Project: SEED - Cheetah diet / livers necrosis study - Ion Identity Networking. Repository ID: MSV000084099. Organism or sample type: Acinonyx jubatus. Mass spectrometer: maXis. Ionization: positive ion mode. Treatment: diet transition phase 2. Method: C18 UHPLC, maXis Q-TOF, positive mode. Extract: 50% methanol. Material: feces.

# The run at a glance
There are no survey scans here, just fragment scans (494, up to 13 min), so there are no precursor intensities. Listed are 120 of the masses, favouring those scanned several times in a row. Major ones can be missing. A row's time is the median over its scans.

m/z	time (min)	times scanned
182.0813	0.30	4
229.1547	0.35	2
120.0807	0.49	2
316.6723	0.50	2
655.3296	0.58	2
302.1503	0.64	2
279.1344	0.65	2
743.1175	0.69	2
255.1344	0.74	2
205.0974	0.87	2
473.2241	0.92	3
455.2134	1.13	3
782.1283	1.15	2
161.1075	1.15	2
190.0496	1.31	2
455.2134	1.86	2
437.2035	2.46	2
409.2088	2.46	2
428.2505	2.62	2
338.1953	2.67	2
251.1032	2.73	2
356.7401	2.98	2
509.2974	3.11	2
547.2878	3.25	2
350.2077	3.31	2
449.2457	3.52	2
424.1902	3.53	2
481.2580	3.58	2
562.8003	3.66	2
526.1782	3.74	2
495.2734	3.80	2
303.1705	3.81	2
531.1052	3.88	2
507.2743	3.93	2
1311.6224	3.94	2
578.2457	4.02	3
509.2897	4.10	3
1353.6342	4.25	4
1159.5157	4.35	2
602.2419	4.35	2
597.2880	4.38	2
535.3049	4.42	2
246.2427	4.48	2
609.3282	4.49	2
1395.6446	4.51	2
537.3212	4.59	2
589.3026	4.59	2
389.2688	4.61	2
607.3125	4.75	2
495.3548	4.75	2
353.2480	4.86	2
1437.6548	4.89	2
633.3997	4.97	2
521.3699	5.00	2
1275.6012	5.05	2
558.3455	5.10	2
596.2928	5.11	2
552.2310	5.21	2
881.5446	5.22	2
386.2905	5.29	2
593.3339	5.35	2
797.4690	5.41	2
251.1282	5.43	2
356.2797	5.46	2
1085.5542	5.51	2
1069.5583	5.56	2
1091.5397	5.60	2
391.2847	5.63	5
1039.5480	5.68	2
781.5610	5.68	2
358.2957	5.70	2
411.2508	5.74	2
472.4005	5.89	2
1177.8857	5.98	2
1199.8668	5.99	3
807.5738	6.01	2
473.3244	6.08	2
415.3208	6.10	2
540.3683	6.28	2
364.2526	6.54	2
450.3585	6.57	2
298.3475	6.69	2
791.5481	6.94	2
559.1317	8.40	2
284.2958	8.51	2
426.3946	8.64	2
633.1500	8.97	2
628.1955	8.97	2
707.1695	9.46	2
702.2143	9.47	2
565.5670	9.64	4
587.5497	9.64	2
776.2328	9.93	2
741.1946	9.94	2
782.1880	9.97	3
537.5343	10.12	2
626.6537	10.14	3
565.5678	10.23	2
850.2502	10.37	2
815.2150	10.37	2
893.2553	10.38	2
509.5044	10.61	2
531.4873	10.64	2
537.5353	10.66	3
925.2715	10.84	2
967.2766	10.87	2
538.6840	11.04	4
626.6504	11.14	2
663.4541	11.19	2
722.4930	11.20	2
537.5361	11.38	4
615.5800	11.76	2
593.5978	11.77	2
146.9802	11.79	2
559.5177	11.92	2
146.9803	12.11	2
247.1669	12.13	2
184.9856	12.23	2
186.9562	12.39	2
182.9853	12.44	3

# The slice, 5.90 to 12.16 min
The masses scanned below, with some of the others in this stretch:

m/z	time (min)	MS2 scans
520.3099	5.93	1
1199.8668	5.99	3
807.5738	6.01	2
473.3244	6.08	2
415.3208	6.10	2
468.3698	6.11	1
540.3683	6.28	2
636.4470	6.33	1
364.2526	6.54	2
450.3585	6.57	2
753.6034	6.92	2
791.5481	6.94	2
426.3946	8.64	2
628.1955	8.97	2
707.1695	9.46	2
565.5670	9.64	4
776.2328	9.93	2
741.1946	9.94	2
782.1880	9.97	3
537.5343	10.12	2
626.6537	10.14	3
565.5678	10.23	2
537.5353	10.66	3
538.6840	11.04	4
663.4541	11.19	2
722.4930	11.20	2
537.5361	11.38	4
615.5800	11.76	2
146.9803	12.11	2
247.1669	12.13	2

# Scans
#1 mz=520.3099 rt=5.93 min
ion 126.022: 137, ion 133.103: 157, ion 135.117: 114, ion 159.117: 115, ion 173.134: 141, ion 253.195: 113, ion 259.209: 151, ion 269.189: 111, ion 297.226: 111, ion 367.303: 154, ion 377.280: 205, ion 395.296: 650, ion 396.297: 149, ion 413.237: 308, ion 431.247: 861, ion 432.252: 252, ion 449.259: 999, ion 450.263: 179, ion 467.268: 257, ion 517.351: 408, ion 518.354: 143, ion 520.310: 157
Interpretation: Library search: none. No formula scored well. Low-mass fragments fit 159.117 C12H15+, 135.117 C10H15+.

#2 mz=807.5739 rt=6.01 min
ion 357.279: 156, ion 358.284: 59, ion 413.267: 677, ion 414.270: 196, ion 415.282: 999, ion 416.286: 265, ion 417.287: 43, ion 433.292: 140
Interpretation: The ion is C48H80NaO8+. Class: Steroids and steroid derivatives.
Annotated peaks:
357.279 = C24H37O2+
413.267 = C24H38NaO4+
415.282 = C24H40NaO4+
433.292 = C24H42NaO5+

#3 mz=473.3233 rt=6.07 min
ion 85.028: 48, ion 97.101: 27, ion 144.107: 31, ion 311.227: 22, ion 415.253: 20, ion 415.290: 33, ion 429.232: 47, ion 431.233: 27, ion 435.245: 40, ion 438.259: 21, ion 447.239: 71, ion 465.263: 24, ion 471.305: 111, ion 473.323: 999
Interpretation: Tentative composition C27H46NaO5+. A better scan would help confirm this.

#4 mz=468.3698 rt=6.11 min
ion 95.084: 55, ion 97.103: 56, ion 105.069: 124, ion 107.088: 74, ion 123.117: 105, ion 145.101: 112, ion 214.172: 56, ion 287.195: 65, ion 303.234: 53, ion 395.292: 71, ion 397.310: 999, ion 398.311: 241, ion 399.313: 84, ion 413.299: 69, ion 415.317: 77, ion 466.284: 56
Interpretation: [M+NH4]+ of C27H46O5; probably trihydroxycholestanoic acid, CC(CCCC(C)C1CCC2C3C(O)CC4CC(O)CCC4(C)C3CC(O)C12C)C(=O)O or a near isomer. Class: Steroids and steroid derivatives.
Annotated peaks:
105.069 = C8H9+
123.117 = C9H15+
145.101 = C11H13+
397.310 = C27H41O2+
Structure candidates for C27H46O5 [M+NH4]+, most likely first:
trihydroxycholestanoic acid, CC(CCCC(C)C1CCC2C3C(O)CC4CC(O)CCC4(C)C3CC(O)C12C)C(=O)O, p=0.10
CCCC1C(O)C2C(CC(O)C3(C)C(C(C)CCC(=O)O)CCC23)C2(C)CCC(O)CC12, p=0.06
1beta,3alpha,7alpha-trihydroxy-5beta-cholestan-26-oic acid, CC(CCCC(C)C1CCC2C3C(O)CC4CC(O)CC(O)C4(C)C3CCC12C)C(=O)O, p=0.06
CC(CCCC(C)C1CC(O)C2C3C(O)CC4CC(O)CCC4(C)C3CCC12C)C(=O)O, p=0.05
something else, p=0.73

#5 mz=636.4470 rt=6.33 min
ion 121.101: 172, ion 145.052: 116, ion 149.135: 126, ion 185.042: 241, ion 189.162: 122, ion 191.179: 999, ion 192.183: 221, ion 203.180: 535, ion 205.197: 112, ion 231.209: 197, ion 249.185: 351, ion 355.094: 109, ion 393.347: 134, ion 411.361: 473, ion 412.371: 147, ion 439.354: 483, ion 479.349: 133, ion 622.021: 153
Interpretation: Tentative composition C36H62NO8+. Another ion of the same compound would help confirm this.
Annotated peaks:
121.101 = C9H13+
191.179 = C14H23+
203.180 = C15H23+
249.185 = C16H25O2+
411.361 = C29H47O+
412.371 = C29H48O+•

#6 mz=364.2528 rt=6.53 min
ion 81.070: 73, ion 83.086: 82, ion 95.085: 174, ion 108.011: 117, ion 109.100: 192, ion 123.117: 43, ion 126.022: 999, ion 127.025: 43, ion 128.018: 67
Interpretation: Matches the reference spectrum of Tau-C16:0. Formula C18H37NO4S, ion [M+H]+, structure C(CC)CCCCCCCCCCCCC(=O)NCCS(=O)(=O)O. Chain, branch and double-bond positions are not determined.
Annotated peaks:
81.070 = C6H9+
83.086 = C6H11+
95.085 = C7H11+
108.011 = C2H6NO2S+
109.100 = C8H13+
123.117 = C9H15+
126.022 = C2H8NO3S+

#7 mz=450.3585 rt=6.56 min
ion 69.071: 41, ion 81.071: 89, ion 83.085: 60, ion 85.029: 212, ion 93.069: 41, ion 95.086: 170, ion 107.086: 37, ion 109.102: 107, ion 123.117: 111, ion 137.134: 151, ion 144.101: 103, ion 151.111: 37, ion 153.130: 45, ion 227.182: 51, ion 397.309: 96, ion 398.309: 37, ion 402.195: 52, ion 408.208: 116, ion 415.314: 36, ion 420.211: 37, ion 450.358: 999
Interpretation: The ion is C27H48NO4+.
Annotated peaks:
69.071 = C5H9+
83.085 = C6H11+
85.029 = C4H5O2+
93.069 = C7H9+
95.086 = C7H11+
107.086 = C8H11+
109.102 = C8H13+
123.117 = C9H15+
144.101 = C7H14NO2+
397.309 = C27H41O2+ (2 H2O + NH3 lost)
450.358 = C27H48NO4+ precursor

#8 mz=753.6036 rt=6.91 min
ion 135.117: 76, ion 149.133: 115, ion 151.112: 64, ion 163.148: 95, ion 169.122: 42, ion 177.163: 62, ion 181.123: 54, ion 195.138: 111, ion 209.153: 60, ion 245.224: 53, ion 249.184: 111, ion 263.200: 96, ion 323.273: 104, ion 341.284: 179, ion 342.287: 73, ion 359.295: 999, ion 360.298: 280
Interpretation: The ion is C48H81O6+.
Annotated peaks:
135.117 = C10H15+
149.133 = C11H17+
151.112 = C10H15O+
163.148 = C12H19+
169.122 = C10H17O2+
177.163 = C13H21+
181.123 = C11H17O2+
195.138 = C12H19O2+
209.153 = C13H21O2+
323.273 = C24H35+
341.284 = C24H37O+
359.295 = C24H39O2+

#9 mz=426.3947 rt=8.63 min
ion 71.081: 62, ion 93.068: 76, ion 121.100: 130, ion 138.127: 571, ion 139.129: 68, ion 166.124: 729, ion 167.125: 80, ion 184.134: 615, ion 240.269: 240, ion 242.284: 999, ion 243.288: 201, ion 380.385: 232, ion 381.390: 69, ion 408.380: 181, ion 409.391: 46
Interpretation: C26H52NO3+; most likely C26H51NO3 as [M+H]+. No structure assigned.
Annotated peaks:
121.100 = C9H13+
138.127 = C9H16N+
184.134 = C10H18NO2+
240.269 = C16H34N+ (C10H18O3 lost)
242.284 = C16H36N+ (C10H16O3 lost)
Structure candidates for C26H51NO3 [M+H]+, most likely first:
CCCCCCCCCCCCCCCCNC(=O)CCCCCCCCC(=O)O (in silico), p=0.18
something else, p=0.82

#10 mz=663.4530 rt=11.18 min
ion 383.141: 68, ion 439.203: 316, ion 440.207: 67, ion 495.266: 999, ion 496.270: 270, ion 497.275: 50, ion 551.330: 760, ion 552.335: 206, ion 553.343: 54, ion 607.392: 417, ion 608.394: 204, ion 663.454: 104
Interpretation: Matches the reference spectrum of Tris(2,4-di-tert-butylphenyl)phosphate. Formula C42H63O4P, ion [M+H]+, structure CC(C)(C)c1ccc(OP(=O)(Oc2ccc(C(C)(C)C)cc2C(C)(C)C)Oc2ccc(C(C)(C)C)cc2C(C)(C)C)c(C(C)(C)C)c1.
Annotated peaks:
383.141 = C22H24O4P+
439.203 = C26H32O4P+
495.266 = C30H40O4P+ (C12H24 lost)
551.330 = C34H48O4P+ (C8H16 lost)
607.392 = C38H56O4P+ (C4H8 lost)
663.454 = C42H64O4P+ precursor

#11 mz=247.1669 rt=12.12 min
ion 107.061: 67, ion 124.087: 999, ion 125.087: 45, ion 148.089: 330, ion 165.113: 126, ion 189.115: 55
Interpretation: The ion is C12H19N6+. Another ion of the same compound would help confirm this.
Annotated peaks:
107.061 = C6H7N2+ (C6H12N4 lost)
124.087 = C6H10N3+ (C6H9N3 lost)
165.113 = C8H13N4+ (C4H6N2 lost)

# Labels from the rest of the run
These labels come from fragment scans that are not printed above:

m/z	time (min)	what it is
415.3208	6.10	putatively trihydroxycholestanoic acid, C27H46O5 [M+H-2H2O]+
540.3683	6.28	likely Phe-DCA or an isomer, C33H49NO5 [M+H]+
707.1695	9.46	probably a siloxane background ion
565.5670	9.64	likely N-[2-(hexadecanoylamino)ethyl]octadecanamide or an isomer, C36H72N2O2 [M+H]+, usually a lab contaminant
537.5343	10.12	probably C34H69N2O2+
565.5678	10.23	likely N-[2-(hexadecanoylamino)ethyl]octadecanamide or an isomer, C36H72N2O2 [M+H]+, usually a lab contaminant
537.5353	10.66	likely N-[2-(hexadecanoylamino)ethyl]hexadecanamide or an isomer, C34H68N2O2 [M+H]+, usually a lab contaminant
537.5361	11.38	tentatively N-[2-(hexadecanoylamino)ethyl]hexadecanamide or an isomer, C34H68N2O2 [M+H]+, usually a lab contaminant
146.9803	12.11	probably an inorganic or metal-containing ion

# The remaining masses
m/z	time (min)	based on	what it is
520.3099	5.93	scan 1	not assigned
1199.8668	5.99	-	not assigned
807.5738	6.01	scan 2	C48H80NaO8+
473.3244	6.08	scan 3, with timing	probably [M+Na]+ of the molecule that gives 468.3698 (likely trihydroxycholestanoic acid or an isomer)
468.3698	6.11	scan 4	likely trihydroxycholestanoic acid or an isomer, C27H46O5 [M+NH4]+
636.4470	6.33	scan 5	tentatively C36H62NO8+
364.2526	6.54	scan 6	putatively Tau-C16:0 or an isomer, C18H37NO4S [M+H]+
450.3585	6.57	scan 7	C27H48NO4+
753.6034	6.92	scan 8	C48H81O6+
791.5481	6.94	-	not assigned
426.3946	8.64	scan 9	probably C26H51NO3 [M+H]+
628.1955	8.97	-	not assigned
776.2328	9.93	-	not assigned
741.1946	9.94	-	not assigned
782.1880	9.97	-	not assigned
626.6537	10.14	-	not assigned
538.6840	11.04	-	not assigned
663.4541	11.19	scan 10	putatively Tris(2,4-di-tert-butylphenyl)phosphate, C42H63O4P [M+H]+, usually a lab contaminant
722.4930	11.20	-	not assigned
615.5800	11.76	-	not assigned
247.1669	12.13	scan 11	probably C12H19N6+

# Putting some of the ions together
- At 6.11 min, 2 masses probably come from one molecule, likely trihydroxycholestanoic acid or an isomer (C27H46O5): 468.3698 [M+NH4]+ and 473.3244 [M+Na]+.